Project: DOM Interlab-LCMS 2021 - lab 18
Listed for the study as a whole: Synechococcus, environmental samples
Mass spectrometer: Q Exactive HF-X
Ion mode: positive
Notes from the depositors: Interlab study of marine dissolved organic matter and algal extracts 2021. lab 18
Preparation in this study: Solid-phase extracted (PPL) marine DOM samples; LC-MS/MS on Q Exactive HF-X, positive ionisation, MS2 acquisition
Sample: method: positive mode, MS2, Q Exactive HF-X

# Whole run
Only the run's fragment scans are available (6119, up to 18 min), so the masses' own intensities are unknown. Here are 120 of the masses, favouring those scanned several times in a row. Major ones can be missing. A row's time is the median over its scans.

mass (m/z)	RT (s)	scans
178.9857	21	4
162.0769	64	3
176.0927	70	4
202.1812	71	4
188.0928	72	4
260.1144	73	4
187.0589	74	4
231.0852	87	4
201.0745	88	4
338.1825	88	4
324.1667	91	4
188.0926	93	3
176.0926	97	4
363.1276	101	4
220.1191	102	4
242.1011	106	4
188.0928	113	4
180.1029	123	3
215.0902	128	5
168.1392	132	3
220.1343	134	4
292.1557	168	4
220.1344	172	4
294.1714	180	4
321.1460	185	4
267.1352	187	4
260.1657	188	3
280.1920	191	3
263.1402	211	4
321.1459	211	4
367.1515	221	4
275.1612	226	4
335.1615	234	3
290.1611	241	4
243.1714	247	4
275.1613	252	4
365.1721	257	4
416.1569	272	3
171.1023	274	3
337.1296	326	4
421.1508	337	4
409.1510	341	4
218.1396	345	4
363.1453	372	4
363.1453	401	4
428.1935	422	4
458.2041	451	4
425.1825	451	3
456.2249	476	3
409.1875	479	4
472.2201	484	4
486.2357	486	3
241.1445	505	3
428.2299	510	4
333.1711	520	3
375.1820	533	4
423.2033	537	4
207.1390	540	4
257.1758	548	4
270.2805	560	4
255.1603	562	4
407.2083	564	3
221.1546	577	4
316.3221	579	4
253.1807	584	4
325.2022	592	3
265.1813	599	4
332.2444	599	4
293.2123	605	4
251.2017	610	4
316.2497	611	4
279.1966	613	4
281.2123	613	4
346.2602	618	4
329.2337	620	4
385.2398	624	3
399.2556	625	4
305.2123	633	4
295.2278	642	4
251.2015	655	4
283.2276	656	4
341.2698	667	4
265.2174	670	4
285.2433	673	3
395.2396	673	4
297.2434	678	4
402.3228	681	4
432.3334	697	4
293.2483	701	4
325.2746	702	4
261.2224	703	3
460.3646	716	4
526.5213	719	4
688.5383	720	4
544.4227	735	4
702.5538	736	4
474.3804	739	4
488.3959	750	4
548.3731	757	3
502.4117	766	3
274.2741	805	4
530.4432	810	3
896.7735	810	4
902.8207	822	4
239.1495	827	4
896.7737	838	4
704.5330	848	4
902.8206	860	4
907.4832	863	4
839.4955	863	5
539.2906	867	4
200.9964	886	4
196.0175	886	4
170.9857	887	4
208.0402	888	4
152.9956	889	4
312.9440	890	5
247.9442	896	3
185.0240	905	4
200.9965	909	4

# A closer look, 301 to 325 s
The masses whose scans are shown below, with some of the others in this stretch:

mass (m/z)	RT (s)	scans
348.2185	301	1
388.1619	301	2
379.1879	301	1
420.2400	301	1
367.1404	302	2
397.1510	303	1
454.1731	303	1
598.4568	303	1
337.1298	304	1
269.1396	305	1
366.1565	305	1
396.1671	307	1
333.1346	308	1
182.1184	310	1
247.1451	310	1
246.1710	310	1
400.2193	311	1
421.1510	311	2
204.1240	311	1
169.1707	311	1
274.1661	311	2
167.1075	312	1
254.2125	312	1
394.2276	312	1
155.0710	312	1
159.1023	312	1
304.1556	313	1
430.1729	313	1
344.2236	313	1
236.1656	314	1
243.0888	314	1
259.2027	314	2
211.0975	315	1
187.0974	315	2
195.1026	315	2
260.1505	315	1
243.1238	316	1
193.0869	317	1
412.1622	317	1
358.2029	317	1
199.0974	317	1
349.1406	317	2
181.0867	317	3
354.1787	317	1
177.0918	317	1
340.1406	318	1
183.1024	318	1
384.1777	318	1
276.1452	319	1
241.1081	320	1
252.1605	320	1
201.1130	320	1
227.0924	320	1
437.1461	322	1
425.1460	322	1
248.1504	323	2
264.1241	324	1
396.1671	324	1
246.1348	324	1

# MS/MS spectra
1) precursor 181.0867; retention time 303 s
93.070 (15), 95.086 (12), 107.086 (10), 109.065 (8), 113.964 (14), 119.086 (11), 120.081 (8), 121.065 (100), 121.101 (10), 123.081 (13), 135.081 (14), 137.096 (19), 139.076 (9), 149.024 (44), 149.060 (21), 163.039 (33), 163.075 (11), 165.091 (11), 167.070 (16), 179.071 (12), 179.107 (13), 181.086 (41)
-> Composition C10H13O3+; not identified further. (p = 1.00).
Peak assignments: m/z 93.070 C7H9+ (loss of C3H4O3) | m/z 95.086 C7H11+ (loss of C3H2O3) | m/z 107.086 C8H11+ (loss of C2H2O3) | m/z 109.065 C7H9O+ (loss of C3H4O2) | m/z 119.086 C9H11+ (loss of CH2O3) | m/z 121.065 C8H9O+ (loss of C2H4O2) | m/z 123.081 C8H11O+ (loss of C2H2O2) | m/z 135.081 C9H11O+ (loss of CH2O2) | m/z 137.096 C9H13O+ (loss of CO2) | m/z 139.076 C8H11O2+ (loss of C2H2O) | m/z 149.060 C9H9O2+ (loss of CH4O) | m/z 163.075 C10H11O2+ (loss of H2O) | m/z 167.070 C9H11O3+ (loss of CH2) | m/z 181.086 precursor

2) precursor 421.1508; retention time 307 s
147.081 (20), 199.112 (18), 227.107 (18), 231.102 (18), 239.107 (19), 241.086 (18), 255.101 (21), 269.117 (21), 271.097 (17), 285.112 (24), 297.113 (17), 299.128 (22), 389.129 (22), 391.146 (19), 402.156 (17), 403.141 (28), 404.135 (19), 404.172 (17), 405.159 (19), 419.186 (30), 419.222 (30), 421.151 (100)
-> Composition C21H25O9+; not identified further. (p = 0.91).
Peak assignments: m/z 147.081 C10H11O+ | m/z 199.112 C14H15O+ | m/z 227.107 C15H15O2+ | m/z 231.102 C14H15O3+ | m/z 239.107 C16H15O2+ | m/z 241.086 C15H13O3+ | m/z 255.101 C16H15O3+ | m/z 269.117 C17H17O3+ | m/z 271.097 C16H15O4+ | m/z 285.112 C17H17O4+ | m/z 297.113 C18H17O4+ | m/z 299.128 C18H19O4+ | m/z 403.141 C21H23O8+ (loss of H2O) | m/z 421.151 precursor

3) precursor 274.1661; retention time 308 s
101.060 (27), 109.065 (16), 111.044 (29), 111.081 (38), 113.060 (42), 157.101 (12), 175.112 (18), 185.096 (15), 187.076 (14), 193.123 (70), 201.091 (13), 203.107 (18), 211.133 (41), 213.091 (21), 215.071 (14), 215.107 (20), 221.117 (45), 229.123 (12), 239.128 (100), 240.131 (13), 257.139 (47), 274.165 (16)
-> Ion C13H24NO5+, likely [M+NH4]+ of C13H20O5; structure open. (p = 0.99).
Peak assignments: m/z 101.060 C5H9O2+ | m/z 109.065 C7H9O+ | m/z 111.044 C6H7O2+ | m/z 111.081 C7H11O+ | m/z 113.060 C6H9O2+ | m/z 157.101 C12H13+ | m/z 175.112 C12H15O+ | m/z 185.096 C13H13O+ | m/z 193.123 C12H17O2+ | m/z 203.107 C13H15O2+ | m/z 211.133 C12H19O3+ (loss of CH5NO2) | m/z 221.117 C13H17O3+ (loss of 2 H2O + NH3) | m/z 239.128 C13H19O4+ (loss of H2O + NH3) | m/z 257.139 C13H21O5+ (loss of NH3) | m/z 274.165 precursor

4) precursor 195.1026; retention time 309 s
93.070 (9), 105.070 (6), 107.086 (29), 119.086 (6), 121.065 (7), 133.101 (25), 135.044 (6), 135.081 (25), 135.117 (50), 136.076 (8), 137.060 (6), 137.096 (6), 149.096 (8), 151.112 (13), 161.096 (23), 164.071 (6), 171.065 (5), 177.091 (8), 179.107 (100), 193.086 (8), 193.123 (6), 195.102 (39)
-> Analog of Loliolide (CC1(C)CC(O)CC2(C)OC(=O)C=C12); mass difference -2.0157, -H2. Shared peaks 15, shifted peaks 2. Formula C11H14O3, [M+H]+. Probably two fewer hydrogens (one more ring or double bond); the site is not known. Treat the relationship as a lead only.
Peak assignments: m/z 93.070 C7H9+ | m/z 105.070 C8H9+ (loss of C3H6O3) | m/z 107.086 C8H11+ (loss of C3H4O3) | m/z 119.086 C9H11+ (loss of C2H4O3) | m/z 121.065 C8H9O+ (loss of C3H6O2) | m/z 133.101 C10H13+ (loss of CH2O3) | m/z 135.044 C8H7O2+ (loss of C3H8O) | m/z 135.081 C9H11O+ (loss of C2H4O2) | m/z 137.060 C8H9O2+ (loss of C3H6O) | m/z 137.096 C9H13O+ (loss of C2H2O2) | m/z 149.096 C10H13O+ (loss of CH2O2) | m/z 151.112 C10H15O+ (loss of CO2) | m/z 177.091 C11H13O2+ (loss of H2O) | m/z 195.102 precursor

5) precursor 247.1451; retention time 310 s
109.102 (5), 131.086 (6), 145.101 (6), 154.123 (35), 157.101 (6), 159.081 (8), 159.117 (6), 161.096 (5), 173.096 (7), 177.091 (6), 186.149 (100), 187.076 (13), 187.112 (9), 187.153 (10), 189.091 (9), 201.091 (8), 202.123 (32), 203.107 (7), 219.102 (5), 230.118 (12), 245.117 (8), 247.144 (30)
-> Composition C14H19N2O2+; not identified further. This scan alone may not settle the call.

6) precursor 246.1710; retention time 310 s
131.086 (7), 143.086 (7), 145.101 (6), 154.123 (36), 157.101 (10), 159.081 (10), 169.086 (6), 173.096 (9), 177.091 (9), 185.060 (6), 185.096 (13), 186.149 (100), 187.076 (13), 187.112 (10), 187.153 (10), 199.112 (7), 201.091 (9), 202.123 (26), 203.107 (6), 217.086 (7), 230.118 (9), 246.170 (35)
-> Ion formula probably C12H24NO4+. (p = 0.84).
Peak assignments: m/z 131.086 C10H11+ | m/z 143.086 C11H11+ | m/z 145.101 C11H13+ | m/z 154.123 C9H16NO+ (loss of C3H8O3) | m/z 157.101 C12H13+ | m/z 169.086 C9H13O3+ | m/z 186.149 C10H20NO2+ (loss of C2H4O2) | m/z 246.170 precursor

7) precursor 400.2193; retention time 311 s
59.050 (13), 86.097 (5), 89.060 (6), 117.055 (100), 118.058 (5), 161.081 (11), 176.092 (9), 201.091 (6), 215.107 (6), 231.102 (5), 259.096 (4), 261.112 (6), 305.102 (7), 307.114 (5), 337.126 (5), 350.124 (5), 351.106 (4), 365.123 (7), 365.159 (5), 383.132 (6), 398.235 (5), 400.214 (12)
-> Ranked ion formulas (unconfirmed): C16H34NO10+ 0.47. By mass alone: 117.055 C5H9O3+, 89.060 C4H9O2+, 86.097 C5H12N+, 59.050 C3H7O+.

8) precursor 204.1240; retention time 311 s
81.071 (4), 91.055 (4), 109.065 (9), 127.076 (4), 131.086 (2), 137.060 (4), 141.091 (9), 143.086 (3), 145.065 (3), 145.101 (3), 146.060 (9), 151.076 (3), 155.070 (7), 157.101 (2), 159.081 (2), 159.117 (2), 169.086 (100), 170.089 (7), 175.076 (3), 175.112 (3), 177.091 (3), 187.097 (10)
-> Ion C9H18NO4+, likely [M+NH4]+ of C9H14O4; structure open. (p = 0.93).
Peak assignments: m/z 81.071 C6H9+ | m/z 91.055 C7H7+ | m/z 109.065 C7H9O+ | m/z 127.076 C7H11O2+ (loss of C2H7NO2) | m/z 141.091 C8H13O2+ (loss of CH5NO2) | m/z 155.070 C8H11O3+ | m/z 169.086 C9H13O3+ (loss of H2O + NH3) | m/z 187.097 C9H15O4+ (loss of NH3)

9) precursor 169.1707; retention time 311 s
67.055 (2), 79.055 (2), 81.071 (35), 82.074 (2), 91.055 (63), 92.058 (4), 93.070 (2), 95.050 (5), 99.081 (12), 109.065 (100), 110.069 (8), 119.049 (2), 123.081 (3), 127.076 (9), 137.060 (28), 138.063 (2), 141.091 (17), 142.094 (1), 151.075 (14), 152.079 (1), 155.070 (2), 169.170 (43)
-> By mass alone: 81.071 C6H9+.

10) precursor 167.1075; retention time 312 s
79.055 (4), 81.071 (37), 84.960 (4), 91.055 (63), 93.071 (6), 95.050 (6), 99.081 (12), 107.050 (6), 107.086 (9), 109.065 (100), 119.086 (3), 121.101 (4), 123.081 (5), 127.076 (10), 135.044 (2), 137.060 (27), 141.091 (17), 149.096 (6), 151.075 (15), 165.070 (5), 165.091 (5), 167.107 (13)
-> Composition C10H15O2+; not identified further. (p = 1.00).
Peak assignments: m/z 79.055 C6H7+ (loss of C4H8O2) | m/z 81.071 C6H9+ (loss of C4H6O2) | m/z 91.055 C7H7+ (loss of C3H8O2) | m/z 93.071 C7H9+ (loss of C3H6O2) | m/z 95.050 C6H7O+ (loss of C4H8O) | m/z 99.081 C6H11O+ (loss of C4H4O) | m/z 107.050 C7H7O+ (loss of C3H8O) | m/z 107.086 C8H11+ (loss of C2H4O2) | m/z 109.065 C7H9O+ (loss of C3H6O) | m/z 121.101 C9H13+ (loss of CH2O2) | m/z 123.081 C8H11O+ (loss of C2H4O) | m/z 127.076 C7H11O2+ (loss of C3H4) | m/z 137.060 C8H9O2+ (loss of C2H6) | m/z 141.091 C8H13O2+ (loss of C2H2) | m/z 149.096 C10H13O+ (loss of H2O) | m/z 151.075 C9H11O2+ (loss of CH4) | m/z 167.107 precursor

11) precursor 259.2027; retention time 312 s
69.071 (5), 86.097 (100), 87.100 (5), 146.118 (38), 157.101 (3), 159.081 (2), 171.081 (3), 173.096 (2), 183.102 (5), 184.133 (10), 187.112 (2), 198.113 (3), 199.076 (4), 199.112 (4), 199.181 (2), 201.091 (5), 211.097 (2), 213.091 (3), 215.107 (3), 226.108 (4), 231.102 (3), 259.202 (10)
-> Ion C13H27N2O3+, likely [M+H]+ of C13H26N2O3; structure open. (p = 0.93). Class: Carboxylic acids and derivatives. This scan alone may not settle the call.
Peak assignments: m/z 69.071 C5H9+ | m/z 86.097 C5H12N+ | m/z 146.118 C7H16NO2+ | m/z 184.133 C10H18NO2+ (loss of C3H9NO) | m/z 259.202 precursor

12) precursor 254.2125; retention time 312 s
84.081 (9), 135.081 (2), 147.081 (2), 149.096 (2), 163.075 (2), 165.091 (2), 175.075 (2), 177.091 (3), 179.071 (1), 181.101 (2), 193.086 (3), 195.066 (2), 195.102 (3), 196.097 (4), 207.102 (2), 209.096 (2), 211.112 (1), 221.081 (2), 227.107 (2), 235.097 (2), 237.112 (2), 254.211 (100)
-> Ion formula probably C15H28NO2+.

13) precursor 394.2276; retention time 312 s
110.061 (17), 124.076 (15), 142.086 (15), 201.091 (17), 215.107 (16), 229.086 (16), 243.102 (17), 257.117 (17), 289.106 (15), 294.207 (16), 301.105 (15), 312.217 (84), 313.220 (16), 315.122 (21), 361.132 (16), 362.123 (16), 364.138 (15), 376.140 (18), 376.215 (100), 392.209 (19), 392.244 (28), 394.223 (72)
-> Ranked ion formulas (unconfirmed): C18H36NO6S+ 0.23. Precursor loses H2O to 376.215. By mass alone: 110.061 C6H8NO+.

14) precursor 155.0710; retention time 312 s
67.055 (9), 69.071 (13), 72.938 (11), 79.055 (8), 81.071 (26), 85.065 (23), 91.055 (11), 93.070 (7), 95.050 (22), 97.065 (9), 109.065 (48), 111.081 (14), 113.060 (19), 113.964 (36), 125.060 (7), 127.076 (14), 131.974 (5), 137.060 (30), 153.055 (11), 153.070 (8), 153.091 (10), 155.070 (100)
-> Composition C8H11O3+; not identified further. (p = 0.99).
Peak assignments: m/z 67.055 C5H7+ (loss of C3H4O3) | m/z 69.071 C5H9+ (loss of C3H2O3) | m/z 79.055 C6H7+ (loss of C2H4O3) | m/z 81.071 C6H9+ (loss of C2H2O3) | m/z 85.065 C5H9O+ (loss of C3H2O2) | m/z 91.055 C7H7+ (loss of CH2O2 + H2O) | m/z 93.070 C7H9+ (loss of CH2O3) | m/z 95.050 C6H7O+ (loss of C2H4O2) | m/z 97.065 C6H9O+ (loss of C2H2O2) | m/z 109.065 C7H9O+ (loss of CH2O2) | m/z 111.081 C7H11O+ (loss of CO2) | m/z 113.060 C6H9O2+ (loss of C2H2O) | m/z 125.060 C7H9O2+ (loss of CH2O) | m/z 127.076 C7H11O2+ (loss of CO) | m/z 137.060 C8H9O2+ (loss of H2O) | m/z 155.070 precursor

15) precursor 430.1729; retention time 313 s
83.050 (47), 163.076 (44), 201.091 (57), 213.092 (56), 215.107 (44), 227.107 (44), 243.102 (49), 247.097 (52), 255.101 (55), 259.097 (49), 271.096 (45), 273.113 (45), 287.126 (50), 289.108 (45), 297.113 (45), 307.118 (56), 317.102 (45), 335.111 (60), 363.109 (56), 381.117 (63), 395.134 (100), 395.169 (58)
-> Ion formula probably C19H28NO10+. This scan alone may not settle the call. (p = 0.71).
Peak assignments: m/z 83.050 C5H7O+ | m/z 163.076 C10H11O2+ | m/z 201.091 C13H13O2+ | m/z 213.092 C14H13O2+ | m/z 215.107 C14H15O2+ | m/z 227.107 C15H15O2+ | m/z 247.097 C14H15O4+ | m/z 255.101 C16H15O3+ | m/z 271.096 C16H15O4+ | m/z 273.113 C16H17O4+ | m/z 289.108 C16H17O5+ | m/z 297.113 C18H17O4+ | m/z 307.118 C16H19O6+ | m/z 317.102 C17H17O6+ | m/z 363.109 C18H19O8+ | m/z 395.134 C19H23O9+ (loss of H2O + NH3)

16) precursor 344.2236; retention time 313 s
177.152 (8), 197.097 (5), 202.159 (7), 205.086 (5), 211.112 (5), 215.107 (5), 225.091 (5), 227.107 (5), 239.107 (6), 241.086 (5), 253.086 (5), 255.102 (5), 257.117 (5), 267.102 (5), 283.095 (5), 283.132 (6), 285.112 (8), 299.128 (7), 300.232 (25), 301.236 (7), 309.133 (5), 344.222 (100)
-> Ion formula probably C21H30NO3+. (p = 0.82).
Peak assignments: m/z 177.152 C12H19N+• | m/z 197.097 C14H13O+ | m/z 202.159 C14H20N+ | m/z 205.086 C12H13O3+ | m/z 211.112 C15H15O+ | m/z 215.107 C14H15O2+ | m/z 227.107 C15H15O2+ | m/z 257.117 C16H17O3+ (loss of C5H13N) | m/z 300.232 C20H30NO+ (loss of CO2) | m/z 344.222 precursor

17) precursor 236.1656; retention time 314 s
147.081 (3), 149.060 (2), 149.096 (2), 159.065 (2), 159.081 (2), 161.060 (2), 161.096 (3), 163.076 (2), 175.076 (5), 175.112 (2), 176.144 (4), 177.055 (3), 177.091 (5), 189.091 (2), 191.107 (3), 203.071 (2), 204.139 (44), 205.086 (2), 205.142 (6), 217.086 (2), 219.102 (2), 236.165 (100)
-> Ion C14H22NO2+, likely [M+H]+ of C14H21NO2; structure open. (p = 0.86).
Peak assignments: m/z 147.081 C10H11O+ (loss of C4H11NO) | m/z 149.096 C10H13O+ (loss of C4H9NO) | m/z 159.081 C11H11O+ | m/z 161.096 C11H13O+ (loss of C3H9NO) | m/z 163.076 C10H11O2+ (loss of C4H11N) | m/z 175.112 C12H15O+ (loss of C2H7NO) | m/z 176.144 C12H18N+ (loss of C2H4O2) | m/z 177.091 C11H13O2+ (loss of C3H9N) | m/z 191.107 C12H15O2+ (loss of C2H7N) | m/z 204.139 C13H18NO+ (loss of CH4O) | m/z 236.165 precursor

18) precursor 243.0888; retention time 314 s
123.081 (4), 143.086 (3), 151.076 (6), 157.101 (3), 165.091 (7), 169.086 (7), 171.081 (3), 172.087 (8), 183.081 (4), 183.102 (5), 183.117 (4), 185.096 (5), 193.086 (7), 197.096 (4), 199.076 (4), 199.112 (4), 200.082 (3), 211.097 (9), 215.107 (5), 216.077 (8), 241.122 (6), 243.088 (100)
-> Ion formula probably C12H11N4O2+.

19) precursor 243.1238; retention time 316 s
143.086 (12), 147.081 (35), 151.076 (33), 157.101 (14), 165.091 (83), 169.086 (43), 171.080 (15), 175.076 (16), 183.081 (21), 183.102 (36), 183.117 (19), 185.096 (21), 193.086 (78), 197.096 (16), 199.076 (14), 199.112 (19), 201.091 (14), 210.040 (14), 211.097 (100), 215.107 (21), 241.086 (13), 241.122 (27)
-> Ion C12H19O5+, likely [M+H]+ of C12H18O5; structure open. (p = 0.89).
Peak assignments: m/z 143.086 C11H11+ | m/z 147.081 C10H11O+ | m/z 151.076 C9H11O2+ (loss of C3H8O3) | m/z 165.091 C10H13O2+ (loss of C2H6O3) | m/z 169.086 C9H13O3+ (loss of C3H6O2) | m/z 171.080 C12H11O+ | m/z 175.076 C11H11O2+ | m/z 183.102 C10H15O3+ (loss of C2H4O2) | m/z 193.086 C11H13O3+ | m/z 211.097 C11H15O4+ (loss of CH4O)

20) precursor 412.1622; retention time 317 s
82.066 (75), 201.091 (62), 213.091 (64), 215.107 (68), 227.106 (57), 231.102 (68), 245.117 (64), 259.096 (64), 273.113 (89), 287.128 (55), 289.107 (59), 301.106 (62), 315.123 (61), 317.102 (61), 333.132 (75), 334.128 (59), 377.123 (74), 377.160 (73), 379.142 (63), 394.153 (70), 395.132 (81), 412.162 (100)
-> Ion formula probably C19H26NO9+. (p = 0.51).
Peak assignments: m/z 201.091 C13H13O2+ | m/z 213.091 C14H13O2+ | m/z 215.107 C14H15O2+ | m/z 227.106 C15H15O2+ | m/z 231.102 C14H15O3+ | m/z 245.117 C15H17O3+ | m/z 259.096 C15H15O4+ | m/z 273.113 C16H17O4+ | m/z 287.128 C17H19O4+ | m/z 289.107 C16H17O5+ | m/z 315.123 C18H19O5+ | m/z 317.102 C17H17O6+ | m/z 334.128 C17H20NO6+ (loss of C2H6O3) | m/z 377.123 C19H21O8+ (loss of H2O + NH3) | m/z 394.153 C19H24NO8+ (loss of H2O) | m/z 412.162 precursor

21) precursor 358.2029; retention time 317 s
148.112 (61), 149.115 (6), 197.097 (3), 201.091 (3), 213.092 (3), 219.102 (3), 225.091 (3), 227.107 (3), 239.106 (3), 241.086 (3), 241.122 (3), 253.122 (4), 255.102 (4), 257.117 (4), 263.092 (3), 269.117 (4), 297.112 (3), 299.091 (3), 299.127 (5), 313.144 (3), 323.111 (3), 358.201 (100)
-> Ion formula probably C21H28NO4+. (p = 0.83).
Peak assignments: m/z 148.112 C10H14N+ | m/z 197.097 C14H13O+ | m/z 201.091 C13H13O2+ | m/z 213.092 C14H13O2+ | m/z 219.102 C13H15O3+ | m/z 225.091 C15H13O2+ | m/z 227.107 C15H15O2+ | m/z 239.106 C16H15O2+ | m/z 241.086 C15H13O3+ | m/z 241.122 C16H17O2+ | m/z 253.122 C17H17O2+ | m/z 255.102 C16H15O3+ | m/z 257.117 C16H17O3+ | m/z 269.117 C17H17O3+ (loss of C4H11NO) | m/z 299.127 C18H19O4+ (loss of C3H9N) | m/z 313.144 C19H21O4+ (loss of C2H7N) | m/z 358.201 precursor

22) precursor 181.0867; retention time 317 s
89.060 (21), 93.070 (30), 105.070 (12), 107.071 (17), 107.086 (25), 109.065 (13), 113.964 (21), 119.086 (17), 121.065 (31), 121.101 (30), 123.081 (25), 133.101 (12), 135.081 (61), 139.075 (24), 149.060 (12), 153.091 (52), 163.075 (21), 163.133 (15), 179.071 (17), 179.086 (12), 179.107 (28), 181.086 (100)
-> Formula only (level 4): ion C10H13O3+; adduct uncertain.
Peak assignments: m/z 89.060 C4H9O2+ (loss of C6H4O) | m/z 93.070 C7H9+ (loss of C3H4O3) | m/z 105.070 C8H9+ (loss of C2H4O3) | m/z 107.086 C8H11+ (loss of C2H2O3) | m/z 109.065 C7H9O+ (loss of C3H4O2) | m/z 119.086 C9H11+ (loss of CH2O3) | m/z 121.065 C8H9O+ (loss of C2H4O2) | m/z 123.081 C8H11O+ (loss of C2H2O2) | m/z 135.081 C9H11O+ (loss of CH2O2) | m/z 139.075 C8H11O2+ (loss of C2H2O) | m/z 149.060 C9H9O2+ (loss of CH4O) | m/z 153.091 C9H13O2+ (loss of CO) | m/z 163.075 C10H11O2+ (loss of H2O) | m/z 181.086 precursor

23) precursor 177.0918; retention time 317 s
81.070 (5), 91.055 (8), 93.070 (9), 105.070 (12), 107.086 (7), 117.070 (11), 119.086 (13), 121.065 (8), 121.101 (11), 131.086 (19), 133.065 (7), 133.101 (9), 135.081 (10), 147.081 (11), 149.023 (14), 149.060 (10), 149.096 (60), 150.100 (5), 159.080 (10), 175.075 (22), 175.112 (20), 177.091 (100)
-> Composition C11H13O2+; not identified further. (p = 0.99).
Peak assignments: m/z 81.070 C6H9+ (loss of C5H4O2) | m/z 91.055 C7H7+ (loss of C4H6O2) | m/z 93.070 C7H9+ (loss of C4H4O2) | m/z 105.070 C8H9+ (loss of C3H4O2) | m/z 107.086 C8H11+ (loss of C3H2O2) | m/z 117.070 C9H9+ (loss of C2H4O2) | m/z 119.086 C9H11+ (loss of C2H2O2) | m/z 121.065 C8H9O+ (loss of C3H4O) | m/z 121.101 C9H13+ (loss of C2O2) | m/z 131.086 C10H11+ (loss of CH2O2) | m/z 133.065 C9H9O+ (loss of C2H4O) | m/z 133.101 C10H13+ (loss of CO2) | m/z 135.081 C9H11O+ (loss of C2H2O) | m/z 147.081 C10H11O+ (loss of CH2O) | m/z 149.060 C9H9O2+ (loss of C2H4) | m/z 149.096 C10H13O+ (loss of CO) | m/z 159.080 C11H11O+ (loss of H2O) | m/z 177.091 precursor

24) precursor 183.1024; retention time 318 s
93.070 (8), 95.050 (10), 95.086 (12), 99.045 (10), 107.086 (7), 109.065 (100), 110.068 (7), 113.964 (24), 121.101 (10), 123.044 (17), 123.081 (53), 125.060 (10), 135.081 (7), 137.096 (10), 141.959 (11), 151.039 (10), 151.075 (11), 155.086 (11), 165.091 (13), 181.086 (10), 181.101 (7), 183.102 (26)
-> Composition C10H15O3+; not identified further. (p = 1.00).
Peak assignments: m/z 93.070 C7H9+ (loss of C3H6O3) | m/z 95.050 C6H7O+ (loss of C4H8O2) | m/z 95.086 C7H11+ (loss of C3H4O3) | m/z 99.045 C5H7O2+ (loss of C5H8O) | m/z 107.086 C8H11+ (loss of C2H4O3) | m/z 109.065 C7H9O+ (loss of C3H6O2) | m/z 121.101 C9H13+ (loss of CH2O3) | m/z 123.044 C7H7O2+ (loss of C3H8O) | m/z 123.081 C8H11O+ (loss of C2H4O2) | m/z 125.060 C7H9O2+ (loss of C3H6O) | m/z 135.081 C9H11O+ (loss of CH4O2) | m/z 137.096 C9H13O+ (loss of CH2O2) | m/z 151.075 C9H11O2+ (loss of CH4O) | m/z 165.091 C10H13O2+ (loss of H2O) | m/z 183.102 precursor

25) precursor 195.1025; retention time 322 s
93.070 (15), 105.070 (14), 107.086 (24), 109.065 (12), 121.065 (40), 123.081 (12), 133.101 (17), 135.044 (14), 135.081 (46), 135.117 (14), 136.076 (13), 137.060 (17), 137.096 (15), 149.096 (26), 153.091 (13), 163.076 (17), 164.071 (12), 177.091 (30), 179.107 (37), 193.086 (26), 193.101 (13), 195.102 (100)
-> Composition C11H15O3+; not identified further. (p = 1.00).
Peak assignments: m/z 93.070 C7H9+ | m/z 105.070 C8H9+ (loss of C3H6O3) | m/z 107.086 C8H11+ (loss of C3H4O3) | m/z 109.065 C7H9O+ (loss of C4H6O2) | m/z 121.065 C8H9O+ (loss of C3H6O2) | m/z 123.081 C8H11O+ (loss of C3H4O2) | m/z 133.101 C10H13+ (loss of CH2O3) | m/z 135.044 C8H7O2+ (loss of C3H8O) | m/z 135.081 C9H11O+ (loss of C2H4O2) | m/z 137.060 C8H9O2+ (loss of C3H6O) | m/z 137.096 C9H13O+ (loss of C2H2O2) | m/z 149.096 C10H13O+ (loss of CH2O2) | m/z 153.091 C9H13O2+ (loss of C2H2O) | m/z 163.076 C10H11O2+ (loss of CH4O) | m/z 177.091 C11H13O2+ (loss of H2O) | m/z 195.102 precursor

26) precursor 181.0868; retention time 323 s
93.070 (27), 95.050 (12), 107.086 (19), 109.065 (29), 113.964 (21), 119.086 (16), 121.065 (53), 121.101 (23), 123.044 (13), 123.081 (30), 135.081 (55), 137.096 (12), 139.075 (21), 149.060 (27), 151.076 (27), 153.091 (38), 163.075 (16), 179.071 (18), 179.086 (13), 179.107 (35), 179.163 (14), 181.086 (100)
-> Formula only (level 4): ion C10H13O3+; adduct uncertain.
Peak assignments: m/z 93.070 C7H9+ (loss of C3H4O3) | m/z 95.050 C6H7O+ (loss of C4H6O2) | m/z 107.086 C8H11+ (loss of C2H2O3) | m/z 109.065 C7H9O+ (loss of C3H4O2) | m/z 119.086 C9H11+ (loss of CH2O3) | m/z 121.065 C8H9O+ (loss of C2H4O2) | m/z 123.044 C7H7O2+ (loss of C3H6O) | m/z 123.081 C8H11O+ (loss of C2H2O2) | m/z 135.081 C9H11O+ (loss of CH2O2) | m/z 137.096 C9H13O+ (loss of CO2) | m/z 139.075 C8H11O2+ (loss of C2H2O) | m/z 149.060 C9H9O2+ (loss of CH4O) | m/z 151.076 C9H11O2+ (loss of CH2O) | m/z 153.091 C9H13O2+ (loss of CO) | m/z 163.075 C10H11O2+ (loss of H2O) | m/z 181.086 precursor

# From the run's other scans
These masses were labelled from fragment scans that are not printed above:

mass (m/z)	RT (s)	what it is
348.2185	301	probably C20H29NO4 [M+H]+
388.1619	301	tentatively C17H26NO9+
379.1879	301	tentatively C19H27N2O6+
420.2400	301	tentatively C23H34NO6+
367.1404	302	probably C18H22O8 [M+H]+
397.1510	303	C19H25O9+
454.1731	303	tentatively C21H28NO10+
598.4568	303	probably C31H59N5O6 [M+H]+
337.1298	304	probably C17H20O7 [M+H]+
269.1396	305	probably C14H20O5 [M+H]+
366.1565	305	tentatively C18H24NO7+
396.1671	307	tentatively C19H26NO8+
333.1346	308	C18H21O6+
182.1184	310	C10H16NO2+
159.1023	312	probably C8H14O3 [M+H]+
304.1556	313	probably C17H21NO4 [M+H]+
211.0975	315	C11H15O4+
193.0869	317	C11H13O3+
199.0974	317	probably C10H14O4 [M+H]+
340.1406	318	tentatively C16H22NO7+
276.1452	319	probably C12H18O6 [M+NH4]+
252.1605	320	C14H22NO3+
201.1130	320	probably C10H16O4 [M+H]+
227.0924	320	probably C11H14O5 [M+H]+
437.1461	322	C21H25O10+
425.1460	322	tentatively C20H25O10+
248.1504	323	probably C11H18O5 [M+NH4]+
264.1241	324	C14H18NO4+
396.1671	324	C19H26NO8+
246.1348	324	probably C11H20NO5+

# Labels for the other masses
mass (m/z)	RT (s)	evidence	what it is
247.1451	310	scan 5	probably C14H19N2O2+
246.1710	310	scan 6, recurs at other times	tentatively C12H24NO4+ (perhaps background, or a peak's tail)
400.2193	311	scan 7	unlabelled
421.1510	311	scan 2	C21H25O9+
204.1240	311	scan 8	probably C9H14O4 [M+NH4]+
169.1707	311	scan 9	unlabelled
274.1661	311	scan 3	probably C13H20O5 [M+NH4]+
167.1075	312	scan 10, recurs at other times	C10H15O2+ (perhaps background, or a peak's tail)
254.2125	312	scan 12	tentatively C15H28NO2+
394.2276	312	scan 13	unlabelled
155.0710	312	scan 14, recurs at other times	C8H11O3+ (perhaps background, or a peak's tail)
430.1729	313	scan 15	tentatively C19H28NO10+
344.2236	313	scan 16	tentatively C21H30NO3+
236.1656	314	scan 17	probably C14H21NO2 [M+H]+
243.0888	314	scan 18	tentatively C12H11N4O2+
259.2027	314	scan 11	probably C13H26N2O3 [M+H]+
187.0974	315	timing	probably [M+H]+ of the molecule that gives 204.1240 (C9H14O4)
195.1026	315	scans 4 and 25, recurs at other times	probably C11H14O3 [M+H]+ (perhaps background, or a peak's tail)
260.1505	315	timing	probably [M+NH4]+ of the molecule that gives 243.1238 (C12H18O5)
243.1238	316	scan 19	probably C12H18O5 [M+H]+
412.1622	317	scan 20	tentatively C19H26NO9+
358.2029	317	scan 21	tentatively C21H28NO4+
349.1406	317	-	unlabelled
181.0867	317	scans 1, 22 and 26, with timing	probably [M+H-H2O]+ of the molecule that gives 199.0974 (C10H14O4)
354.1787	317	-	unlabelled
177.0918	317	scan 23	C11H13O2+
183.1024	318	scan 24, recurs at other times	C10H15O3+ (perhaps background, or a peak's tail)
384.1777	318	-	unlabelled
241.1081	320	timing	probably [M+H-H2O]+ of the molecule that gives 276.1452 (C12H18O6)

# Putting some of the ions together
- At 311 s, 2 masses probably come from one molecule, C9H14O4: 204.1240 [M+NH4]+ and 187.0974 [M+H]+.
- At 316 s, 2 masses probably come from one molecule, C12H18O5: 243.1238 [M+H]+ and 260.1505 [M+NH4]+.
- At 317 s, 2 masses probably come from one molecule, C10H14O4: 199.0974 [M+H]+ and 181.0867 [M+H-H2O]+.
- At 319 s, 2 masses probably come from one molecule, C12H18O6: 276.1452 [M+NH4]+ and 241.1081 [M+H-H2O]+.